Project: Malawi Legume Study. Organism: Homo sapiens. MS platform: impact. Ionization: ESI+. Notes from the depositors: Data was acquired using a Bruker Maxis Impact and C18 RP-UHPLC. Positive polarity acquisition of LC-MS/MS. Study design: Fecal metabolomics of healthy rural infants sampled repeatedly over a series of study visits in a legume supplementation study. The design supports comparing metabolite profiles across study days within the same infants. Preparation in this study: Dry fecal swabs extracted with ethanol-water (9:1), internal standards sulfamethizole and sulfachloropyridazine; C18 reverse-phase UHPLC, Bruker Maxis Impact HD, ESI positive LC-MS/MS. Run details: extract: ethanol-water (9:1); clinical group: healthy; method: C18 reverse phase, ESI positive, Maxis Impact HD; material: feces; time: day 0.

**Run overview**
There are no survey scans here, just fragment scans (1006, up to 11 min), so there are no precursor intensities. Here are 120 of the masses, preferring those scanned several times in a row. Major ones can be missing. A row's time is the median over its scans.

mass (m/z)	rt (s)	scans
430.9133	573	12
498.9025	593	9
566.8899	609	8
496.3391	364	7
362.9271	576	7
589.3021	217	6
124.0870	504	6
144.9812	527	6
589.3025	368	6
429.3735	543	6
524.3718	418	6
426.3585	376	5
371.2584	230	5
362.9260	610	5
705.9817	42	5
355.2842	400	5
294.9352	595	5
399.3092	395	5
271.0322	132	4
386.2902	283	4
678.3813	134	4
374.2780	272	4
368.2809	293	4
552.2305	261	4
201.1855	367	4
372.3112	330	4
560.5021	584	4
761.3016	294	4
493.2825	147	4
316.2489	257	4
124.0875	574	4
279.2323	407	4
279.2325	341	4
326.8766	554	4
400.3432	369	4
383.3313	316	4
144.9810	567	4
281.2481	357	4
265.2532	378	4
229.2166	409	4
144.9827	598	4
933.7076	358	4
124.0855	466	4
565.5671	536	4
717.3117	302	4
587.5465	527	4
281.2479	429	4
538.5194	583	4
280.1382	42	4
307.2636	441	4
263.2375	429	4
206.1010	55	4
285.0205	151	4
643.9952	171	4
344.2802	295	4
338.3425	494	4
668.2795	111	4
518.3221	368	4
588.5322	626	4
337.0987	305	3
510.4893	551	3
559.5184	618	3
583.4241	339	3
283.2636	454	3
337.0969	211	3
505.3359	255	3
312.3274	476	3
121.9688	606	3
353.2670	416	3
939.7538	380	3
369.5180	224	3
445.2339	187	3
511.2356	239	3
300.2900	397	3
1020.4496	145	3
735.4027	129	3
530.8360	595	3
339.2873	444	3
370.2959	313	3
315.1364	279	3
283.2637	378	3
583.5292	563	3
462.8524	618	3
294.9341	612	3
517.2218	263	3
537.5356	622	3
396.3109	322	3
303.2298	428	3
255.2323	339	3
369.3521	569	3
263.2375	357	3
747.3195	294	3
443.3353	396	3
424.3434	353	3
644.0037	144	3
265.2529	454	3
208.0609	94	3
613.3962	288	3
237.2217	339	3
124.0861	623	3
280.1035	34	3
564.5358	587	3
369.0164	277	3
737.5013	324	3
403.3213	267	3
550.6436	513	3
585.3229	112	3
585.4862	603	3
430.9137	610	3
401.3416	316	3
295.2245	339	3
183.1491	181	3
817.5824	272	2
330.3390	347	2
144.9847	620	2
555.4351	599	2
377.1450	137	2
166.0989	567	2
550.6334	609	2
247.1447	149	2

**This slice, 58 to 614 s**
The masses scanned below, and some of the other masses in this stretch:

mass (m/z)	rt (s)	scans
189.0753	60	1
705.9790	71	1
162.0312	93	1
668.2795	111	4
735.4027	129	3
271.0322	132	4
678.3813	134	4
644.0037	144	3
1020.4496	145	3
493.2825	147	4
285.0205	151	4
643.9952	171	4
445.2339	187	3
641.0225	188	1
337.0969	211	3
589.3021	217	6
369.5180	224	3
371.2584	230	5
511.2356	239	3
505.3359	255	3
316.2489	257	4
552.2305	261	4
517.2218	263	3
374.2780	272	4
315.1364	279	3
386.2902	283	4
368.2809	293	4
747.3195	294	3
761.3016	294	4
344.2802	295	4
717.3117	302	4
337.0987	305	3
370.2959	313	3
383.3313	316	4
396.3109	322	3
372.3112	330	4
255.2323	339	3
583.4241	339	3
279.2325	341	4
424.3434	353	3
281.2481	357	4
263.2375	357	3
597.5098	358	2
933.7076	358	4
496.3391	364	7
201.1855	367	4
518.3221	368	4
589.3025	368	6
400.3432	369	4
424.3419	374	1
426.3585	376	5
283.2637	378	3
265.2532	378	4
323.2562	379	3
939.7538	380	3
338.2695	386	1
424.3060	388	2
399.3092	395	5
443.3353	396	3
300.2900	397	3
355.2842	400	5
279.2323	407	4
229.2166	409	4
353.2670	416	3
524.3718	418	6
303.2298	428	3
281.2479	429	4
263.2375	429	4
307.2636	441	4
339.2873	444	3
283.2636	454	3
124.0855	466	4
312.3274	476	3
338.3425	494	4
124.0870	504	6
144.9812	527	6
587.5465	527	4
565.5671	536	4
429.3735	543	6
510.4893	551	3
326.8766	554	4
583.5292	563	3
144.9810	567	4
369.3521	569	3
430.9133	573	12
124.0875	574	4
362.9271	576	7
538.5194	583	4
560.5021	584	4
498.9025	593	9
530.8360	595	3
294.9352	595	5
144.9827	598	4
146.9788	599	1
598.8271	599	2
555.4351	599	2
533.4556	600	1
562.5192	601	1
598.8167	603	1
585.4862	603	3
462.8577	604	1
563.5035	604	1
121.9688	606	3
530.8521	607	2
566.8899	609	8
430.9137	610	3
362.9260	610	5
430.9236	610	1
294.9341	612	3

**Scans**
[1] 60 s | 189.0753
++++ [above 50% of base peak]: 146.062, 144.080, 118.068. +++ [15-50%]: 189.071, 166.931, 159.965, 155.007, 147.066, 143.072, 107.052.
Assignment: Ion formula probably C8H13O5+. May be an in-source fragment.

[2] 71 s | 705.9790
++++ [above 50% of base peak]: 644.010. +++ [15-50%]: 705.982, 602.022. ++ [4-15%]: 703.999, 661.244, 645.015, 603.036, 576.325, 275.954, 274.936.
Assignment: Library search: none. Formula candidates: C19H22FKNO20S2+ 1.00. Top candidate: [M+K]+ of C19H22FNO20S2.

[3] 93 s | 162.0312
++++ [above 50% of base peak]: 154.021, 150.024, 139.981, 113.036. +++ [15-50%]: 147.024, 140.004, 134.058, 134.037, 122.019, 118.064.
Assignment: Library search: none. Formula: undetermined. Losses from the precursor: CO to 134.037.

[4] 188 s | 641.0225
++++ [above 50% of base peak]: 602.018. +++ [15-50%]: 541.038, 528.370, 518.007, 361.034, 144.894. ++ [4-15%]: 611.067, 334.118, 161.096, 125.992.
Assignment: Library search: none. Formula: undetermined.

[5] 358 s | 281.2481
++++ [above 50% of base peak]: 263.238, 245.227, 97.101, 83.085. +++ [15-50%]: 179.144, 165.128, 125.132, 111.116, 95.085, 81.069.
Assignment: Likely formula C18H32O2 ([M+H]+, ion C18H33O2+). Class: Fatty Acyls.
Peak assignments: 81.069 C6H9+; 83.085 C6H11+ (C12H22O2 lost); 95.085 C7H11+ (C11H22O2 lost); 97.101 C7H13+ (C11H20O2 lost); 111.116 C8H15+ (C10H18O2 lost); 125.132 C9H17+ (C9H16O2 lost); 165.128 C11H17O+ (C7H16O lost); 179.144 C12H19O+ (C6H14O lost)

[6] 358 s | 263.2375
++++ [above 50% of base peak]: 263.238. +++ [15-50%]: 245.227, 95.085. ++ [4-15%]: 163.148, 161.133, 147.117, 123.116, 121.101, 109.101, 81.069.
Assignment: Comes out with scan 5, and the two masses fit one molecule, C18H32O2, as [M+H]+ there and [M+H-H2O]+ here. From this scan alone: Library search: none. Formula: undetermined. Fragments with one fitting formula: 163.148 C12H19+, 147.117 C11H15+, 123.116 C9H15+, 121.101 C9H13+, 109.101 C8H13+, 95.085 C7H11+, 81.069 C6H9+.

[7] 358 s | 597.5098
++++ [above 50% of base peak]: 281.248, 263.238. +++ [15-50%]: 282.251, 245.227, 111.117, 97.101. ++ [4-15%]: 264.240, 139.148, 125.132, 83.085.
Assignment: The ion is C36H69O6+.

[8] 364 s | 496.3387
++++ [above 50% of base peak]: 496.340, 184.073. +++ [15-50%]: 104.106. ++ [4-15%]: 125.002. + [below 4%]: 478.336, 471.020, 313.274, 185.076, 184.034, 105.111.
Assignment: [M+H]+ of LPC 16:0, C24H50NO7P (rule-based lipid annotation). Branching and the place of the chain on the backbone are not determined.
Peak assignments: 104.106 C5H14NO+; 184.073 C5H15NO4P+; 313.274 C19H37O3+ (C5H14NO4P lost); 496.340 C24H51NO7P+ precursor

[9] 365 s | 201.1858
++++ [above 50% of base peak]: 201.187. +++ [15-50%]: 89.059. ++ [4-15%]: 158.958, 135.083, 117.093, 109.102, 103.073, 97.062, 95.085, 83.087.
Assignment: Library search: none. Formula: undetermined.

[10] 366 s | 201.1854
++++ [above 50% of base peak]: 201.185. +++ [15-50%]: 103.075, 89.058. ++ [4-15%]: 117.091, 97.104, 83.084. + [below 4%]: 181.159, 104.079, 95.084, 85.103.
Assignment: The ion is C12H25O2+. This scan alone may not settle the call.

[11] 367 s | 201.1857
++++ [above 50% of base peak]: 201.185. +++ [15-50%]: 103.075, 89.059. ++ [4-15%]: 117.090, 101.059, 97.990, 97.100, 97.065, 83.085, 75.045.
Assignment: Likely formula C12H24O2 ([M+H]+, ion C12H25O2+). Class: Fatty Acyls. This scan alone may not settle the call.
Peak assignments: 75.045 C3H7O2+ (C9H18 lost); 83.085 C6H11+ (C6H14O2 lost); 97.065 C6H9O+; 97.100 C7H13+ (C5H12O2 lost); 101.059 C5H9O2+ (C7H16 lost); 103.075 C5H11O2+ (C7H14 lost); 201.185 C12H25O2+ precursor

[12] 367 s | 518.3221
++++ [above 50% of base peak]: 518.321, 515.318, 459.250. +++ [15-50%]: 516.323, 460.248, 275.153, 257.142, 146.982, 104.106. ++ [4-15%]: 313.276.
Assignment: Elutes with scan 8, and together they fit one molecule, C24H50NO7P, as [M+H]+ there and [M+Na]+ here. A weak lead: LPC 16:0, C24H50NO7P, [M+Na]+.

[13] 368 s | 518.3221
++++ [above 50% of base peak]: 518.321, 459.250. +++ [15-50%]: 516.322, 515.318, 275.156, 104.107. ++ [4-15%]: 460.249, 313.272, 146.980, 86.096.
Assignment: Appears at about the same time as scan 8, and the two masses fit one molecule, C24H50NO7P, as [M+H]+ there and [M+Na]+ here. A weak lead: LPC 16:0, C24H50NO7P, [M+Na]+.

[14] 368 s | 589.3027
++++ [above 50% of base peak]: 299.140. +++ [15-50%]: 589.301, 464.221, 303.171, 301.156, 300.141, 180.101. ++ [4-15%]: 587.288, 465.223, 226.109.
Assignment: The ion is C33H41N4O6+.

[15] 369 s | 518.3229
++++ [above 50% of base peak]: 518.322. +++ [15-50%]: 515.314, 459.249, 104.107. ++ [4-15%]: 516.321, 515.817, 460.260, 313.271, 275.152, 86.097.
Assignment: Elutes with scan 8, and together they fit one molecule, C24H50NO7P, as [M+H]+ there and [M+Na]+ here. A weak lead: LPC 16:0, C24H50NO7P, [M+Na]+.
Peak assignments: 86.097 C5H12N+; 104.107 C5H14NO+; 459.249 C21H41NaO7P+ (C3H9N lost); 518.322 C24H50NNaO7P+ precursor

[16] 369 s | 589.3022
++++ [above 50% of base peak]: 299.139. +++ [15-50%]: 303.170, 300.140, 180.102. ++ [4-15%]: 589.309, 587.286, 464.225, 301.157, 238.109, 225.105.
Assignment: Tentatively C=CC1=C(C)C(Cc2[nH]c(Cc3[nH]c(C=C4NC(=O)C(C)=C4CC)c(C)c3CCC(=O)O)c(CCC(=O)O)c2C)NC1=O or a related isomer (C33H40N4O6, [M+H]+). Class: Tetrapyrroles and derivatives.
Peak assignments: 180.102 C10H14NO2+; 299.139 C17H19N2O3+; 301.157 C20H19N3+•; 303.170 C17H23N2O3+

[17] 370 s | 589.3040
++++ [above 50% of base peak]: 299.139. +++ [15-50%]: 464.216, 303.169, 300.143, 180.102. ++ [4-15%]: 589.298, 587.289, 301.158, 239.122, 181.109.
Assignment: Tentatively C=CC1=C(C)C(Cc2[nH]c(Cc3[nH]c(C=C4NC(=O)C(C)=C4CC)c(C)c3CCC(=O)O)c(CCC(=O)O)c2C)NC1=O or a related isomer (C33H40N4O6, [M+H]+).
Peak assignments: 180.102 C10H14NO2+; 239.122 C8H19N2O6+; 299.139 C17H19N2O3+; 301.158 C22H21O+; 464.216 C26H30N3O5+ (C7H11NO lost); 589.298 C33H41N4O6+ precursor

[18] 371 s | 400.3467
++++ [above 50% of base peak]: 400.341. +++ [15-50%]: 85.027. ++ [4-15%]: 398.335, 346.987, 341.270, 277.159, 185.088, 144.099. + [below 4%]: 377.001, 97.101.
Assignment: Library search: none. Formula: undetermined. Fragments with one fitting formula: 97.101 C7H13+.

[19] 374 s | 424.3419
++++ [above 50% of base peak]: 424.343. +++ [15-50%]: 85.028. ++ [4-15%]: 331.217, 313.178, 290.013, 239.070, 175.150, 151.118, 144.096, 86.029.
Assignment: The ion is C25H46NO4+. This scan alone may not settle the call.

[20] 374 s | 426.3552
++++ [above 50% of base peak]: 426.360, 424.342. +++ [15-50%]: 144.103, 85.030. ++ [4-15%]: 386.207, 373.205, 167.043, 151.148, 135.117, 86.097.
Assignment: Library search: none. Formula: undetermined. Fragments with one fitting formula: 151.148 C11H19+, 86.097 C5H12N+.

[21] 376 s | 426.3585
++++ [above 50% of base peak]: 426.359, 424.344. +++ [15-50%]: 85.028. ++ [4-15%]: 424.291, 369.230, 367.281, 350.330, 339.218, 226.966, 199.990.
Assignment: Ion formula probably C25H48NO4+. This scan alone may not settle the call.

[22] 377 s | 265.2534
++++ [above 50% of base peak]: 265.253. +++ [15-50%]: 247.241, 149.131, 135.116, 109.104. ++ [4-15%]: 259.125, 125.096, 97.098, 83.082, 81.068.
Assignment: The ion is C18H33O+.

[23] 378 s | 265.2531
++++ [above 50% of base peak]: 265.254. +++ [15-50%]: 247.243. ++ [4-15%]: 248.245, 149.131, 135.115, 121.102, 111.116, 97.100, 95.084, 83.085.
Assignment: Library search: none. Formula: undetermined.

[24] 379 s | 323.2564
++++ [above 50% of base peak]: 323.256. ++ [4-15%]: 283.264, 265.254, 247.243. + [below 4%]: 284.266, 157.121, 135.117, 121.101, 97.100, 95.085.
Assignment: Ion formula probably C18H36NaO3+.

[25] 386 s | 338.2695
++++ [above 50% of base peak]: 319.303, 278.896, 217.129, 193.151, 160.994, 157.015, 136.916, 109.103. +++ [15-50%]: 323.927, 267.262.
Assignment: Ion formula probably C20H36NO3+.

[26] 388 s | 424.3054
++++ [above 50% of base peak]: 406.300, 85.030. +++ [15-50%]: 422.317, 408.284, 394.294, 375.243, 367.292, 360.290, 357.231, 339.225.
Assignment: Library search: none. Formula: undetermined. Losses from the precursor: CH2O to 394.294.

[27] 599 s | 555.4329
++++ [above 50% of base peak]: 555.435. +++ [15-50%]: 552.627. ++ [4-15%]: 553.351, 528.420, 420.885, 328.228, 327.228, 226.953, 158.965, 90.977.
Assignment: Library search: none. Formula: undetermined. Losses from the precursor: HCN to 528.420.

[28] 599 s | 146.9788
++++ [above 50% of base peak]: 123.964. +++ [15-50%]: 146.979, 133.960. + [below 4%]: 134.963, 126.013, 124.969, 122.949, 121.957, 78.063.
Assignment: Reads as inorganic or metal-containing ion.

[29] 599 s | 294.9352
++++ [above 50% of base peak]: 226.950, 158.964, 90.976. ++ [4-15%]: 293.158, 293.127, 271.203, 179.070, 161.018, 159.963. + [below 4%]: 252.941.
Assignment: Reads as inorganic or metal-containing ion.

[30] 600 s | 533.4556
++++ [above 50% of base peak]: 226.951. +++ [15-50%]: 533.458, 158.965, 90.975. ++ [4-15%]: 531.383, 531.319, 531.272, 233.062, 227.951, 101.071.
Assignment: The ion is C32H62NaO4+. This ion alone may not settle the call. Some main peaks are unassigned, so the spectrum may be mixed.

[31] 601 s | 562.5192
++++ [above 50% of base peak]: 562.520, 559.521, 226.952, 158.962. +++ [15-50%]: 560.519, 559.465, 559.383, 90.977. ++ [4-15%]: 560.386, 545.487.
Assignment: The ion is C36H68NO3+. This scan alone may not settle the call. Some main peaks are unassigned, so the spectrum may be mixed.

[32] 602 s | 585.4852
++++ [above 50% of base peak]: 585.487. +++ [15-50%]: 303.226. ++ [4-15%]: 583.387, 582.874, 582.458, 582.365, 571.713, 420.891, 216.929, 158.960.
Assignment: Ion formula probably C36H66NaO4+. This scan alone may not settle the call.

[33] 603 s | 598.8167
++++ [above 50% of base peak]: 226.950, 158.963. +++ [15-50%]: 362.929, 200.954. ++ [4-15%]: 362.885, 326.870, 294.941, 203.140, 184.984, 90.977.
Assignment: Reads as inorganic or metal-containing ion.

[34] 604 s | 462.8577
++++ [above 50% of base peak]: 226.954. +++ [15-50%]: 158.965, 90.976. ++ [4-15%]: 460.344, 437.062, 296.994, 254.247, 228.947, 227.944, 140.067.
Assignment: Reads as inorganic or metal-containing ion.

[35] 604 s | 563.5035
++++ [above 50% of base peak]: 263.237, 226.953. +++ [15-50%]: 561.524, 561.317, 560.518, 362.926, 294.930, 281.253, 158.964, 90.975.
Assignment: Ion formula probably C36H67O4+. Some main peaks are unassigned, so the spectrum may be mixed.

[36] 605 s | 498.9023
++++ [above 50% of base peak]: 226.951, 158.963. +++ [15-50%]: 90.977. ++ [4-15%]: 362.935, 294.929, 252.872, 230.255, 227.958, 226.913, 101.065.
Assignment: Reads as salt cluster ion.

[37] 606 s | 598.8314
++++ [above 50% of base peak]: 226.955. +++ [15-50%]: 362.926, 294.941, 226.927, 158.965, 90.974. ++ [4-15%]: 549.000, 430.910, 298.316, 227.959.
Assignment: Reads as inorganic or metal-containing ion.

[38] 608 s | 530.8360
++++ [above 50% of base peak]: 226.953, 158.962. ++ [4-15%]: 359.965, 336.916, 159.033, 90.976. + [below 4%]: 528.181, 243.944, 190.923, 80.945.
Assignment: Reads as inorganic or metal-containing ion.

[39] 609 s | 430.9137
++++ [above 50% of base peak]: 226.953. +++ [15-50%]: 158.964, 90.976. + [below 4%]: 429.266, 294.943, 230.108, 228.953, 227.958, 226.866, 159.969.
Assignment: Reads as salt cluster ion.

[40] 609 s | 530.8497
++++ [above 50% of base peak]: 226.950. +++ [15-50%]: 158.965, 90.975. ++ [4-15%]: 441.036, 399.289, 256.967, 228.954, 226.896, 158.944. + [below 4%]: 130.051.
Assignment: Reads as inorganic or metal-containing ion. This scan alone may not settle the call.

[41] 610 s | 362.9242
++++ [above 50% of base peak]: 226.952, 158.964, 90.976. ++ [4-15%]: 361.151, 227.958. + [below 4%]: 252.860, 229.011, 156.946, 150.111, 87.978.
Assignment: Reads as salt cluster ion.

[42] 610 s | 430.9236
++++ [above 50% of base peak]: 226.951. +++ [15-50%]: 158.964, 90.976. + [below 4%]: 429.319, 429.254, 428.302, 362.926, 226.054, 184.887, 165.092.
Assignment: Reads as inorganic or metal-containing ion.

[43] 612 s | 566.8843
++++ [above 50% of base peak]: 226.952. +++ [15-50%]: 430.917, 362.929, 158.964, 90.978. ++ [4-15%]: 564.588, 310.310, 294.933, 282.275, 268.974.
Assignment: Reads as salt cluster ion.

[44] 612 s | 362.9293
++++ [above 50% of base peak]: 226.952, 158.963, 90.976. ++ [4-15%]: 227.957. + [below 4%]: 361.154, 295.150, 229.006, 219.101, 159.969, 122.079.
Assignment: Reads as salt cluster ion.

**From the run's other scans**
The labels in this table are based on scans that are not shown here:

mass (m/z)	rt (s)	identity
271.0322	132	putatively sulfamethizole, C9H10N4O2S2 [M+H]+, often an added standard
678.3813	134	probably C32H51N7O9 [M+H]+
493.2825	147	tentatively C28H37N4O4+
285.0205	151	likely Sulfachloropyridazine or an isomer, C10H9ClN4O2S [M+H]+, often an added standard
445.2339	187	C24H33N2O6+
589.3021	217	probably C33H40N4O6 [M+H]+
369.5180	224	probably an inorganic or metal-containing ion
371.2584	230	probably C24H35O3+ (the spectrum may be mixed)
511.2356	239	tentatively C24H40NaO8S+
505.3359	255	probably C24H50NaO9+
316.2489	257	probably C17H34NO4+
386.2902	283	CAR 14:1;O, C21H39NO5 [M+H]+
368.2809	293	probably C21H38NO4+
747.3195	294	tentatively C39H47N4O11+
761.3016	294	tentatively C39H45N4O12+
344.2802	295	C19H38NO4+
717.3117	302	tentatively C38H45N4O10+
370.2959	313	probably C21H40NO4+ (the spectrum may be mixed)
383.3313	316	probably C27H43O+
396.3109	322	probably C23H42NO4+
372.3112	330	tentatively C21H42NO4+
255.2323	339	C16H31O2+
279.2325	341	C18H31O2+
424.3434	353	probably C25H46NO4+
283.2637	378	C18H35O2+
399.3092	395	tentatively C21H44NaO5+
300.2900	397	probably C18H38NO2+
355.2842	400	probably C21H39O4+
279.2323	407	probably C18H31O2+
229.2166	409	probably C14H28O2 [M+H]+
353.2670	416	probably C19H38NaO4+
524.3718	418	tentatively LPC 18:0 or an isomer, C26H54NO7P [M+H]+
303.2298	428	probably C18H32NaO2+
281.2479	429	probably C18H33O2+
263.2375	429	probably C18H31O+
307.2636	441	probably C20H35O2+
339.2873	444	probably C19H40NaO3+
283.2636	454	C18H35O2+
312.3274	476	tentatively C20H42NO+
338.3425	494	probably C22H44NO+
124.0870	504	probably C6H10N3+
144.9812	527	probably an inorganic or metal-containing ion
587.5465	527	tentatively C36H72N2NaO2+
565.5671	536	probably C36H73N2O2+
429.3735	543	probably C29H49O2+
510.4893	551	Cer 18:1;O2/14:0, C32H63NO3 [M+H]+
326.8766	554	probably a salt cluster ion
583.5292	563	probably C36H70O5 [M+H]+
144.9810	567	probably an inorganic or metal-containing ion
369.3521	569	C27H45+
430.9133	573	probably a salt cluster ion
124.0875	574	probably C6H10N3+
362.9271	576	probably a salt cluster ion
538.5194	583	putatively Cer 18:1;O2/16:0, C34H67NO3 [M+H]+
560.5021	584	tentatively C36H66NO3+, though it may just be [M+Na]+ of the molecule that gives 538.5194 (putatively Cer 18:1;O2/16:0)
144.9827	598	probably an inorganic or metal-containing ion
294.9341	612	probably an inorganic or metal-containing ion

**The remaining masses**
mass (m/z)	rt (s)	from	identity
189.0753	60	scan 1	tentatively C8H13O5+
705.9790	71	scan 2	unknown
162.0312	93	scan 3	unknown
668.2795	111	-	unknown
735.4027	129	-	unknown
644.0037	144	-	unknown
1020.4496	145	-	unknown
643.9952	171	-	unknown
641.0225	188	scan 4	unknown
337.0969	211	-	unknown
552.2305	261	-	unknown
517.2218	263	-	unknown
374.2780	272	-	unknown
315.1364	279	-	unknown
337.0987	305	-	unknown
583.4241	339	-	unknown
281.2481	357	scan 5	probably C18H32O2 [M+H]+
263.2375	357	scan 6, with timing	probably [M+H-H2O]+ of the molecule that gives 281.2481 (C18H32O2)
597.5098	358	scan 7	probably C36H69O6+
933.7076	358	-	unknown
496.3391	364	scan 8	LPC 16:0, C24H50NO7P [M+H]+
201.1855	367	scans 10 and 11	probably C12H24O2 [M+H]+
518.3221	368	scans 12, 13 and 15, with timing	probably [M+Na]+ of the molecule that gives 496.3391 (LPC 16:0)
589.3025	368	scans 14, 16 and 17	tentatively C=CC1=C(C)C(Cc2[nH]c(Cc3[nH]c(C=C4NC(=O)C(C)=C4CC)c(C)c3CCC(=O)O)c(CCC(=O)O)c2C)NC1=O or an isomer, C33H40N4O6 [M+H]+
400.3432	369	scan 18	unknown
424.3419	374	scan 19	probably C25H46NO4+
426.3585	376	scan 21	tentatively C25H48NO4+
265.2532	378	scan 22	probably C18H33O+
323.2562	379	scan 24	tentatively C18H36NaO3+
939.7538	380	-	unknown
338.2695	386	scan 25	tentatively C20H36NO3+
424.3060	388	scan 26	unknown
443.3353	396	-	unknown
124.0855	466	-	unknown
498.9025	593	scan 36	probably a salt cluster ion
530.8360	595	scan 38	probably an inorganic or metal-containing ion
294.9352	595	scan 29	probably an inorganic or metal-containing ion
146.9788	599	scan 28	probably an inorganic or metal-containing ion
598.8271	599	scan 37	probably an inorganic or metal-containing ion
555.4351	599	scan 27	unknown
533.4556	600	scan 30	probably C32H62NaO4+ (the spectrum may be mixed)
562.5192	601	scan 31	probably C36H68NO3+ (the spectrum may be mixed)
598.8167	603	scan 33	probably an inorganic or metal-containing ion
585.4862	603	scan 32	tentatively C36H66NaO4+
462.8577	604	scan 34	probably an inorganic or metal-containing ion
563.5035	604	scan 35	tentatively C36H67O4+ (the spectrum may be mixed)
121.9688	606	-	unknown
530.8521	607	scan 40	probably an inorganic or metal-containing ion
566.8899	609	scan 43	probably a salt cluster ion
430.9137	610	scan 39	probably a salt cluster ion
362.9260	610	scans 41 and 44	probably a salt cluster ion
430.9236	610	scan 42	probably an inorganic or metal-containing ion

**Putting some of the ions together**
- At 357 s, 2 masses probably come from one molecule, C18H32O2: 281.2481 [M+H]+ and 263.2375 [M+H-H2O]+.
- At 364 s, 2 masses probably come from one molecule, LPC 16:0 (C24H50NO7P): 496.3391 [M+H]+ and 518.3221 [M+Na]+.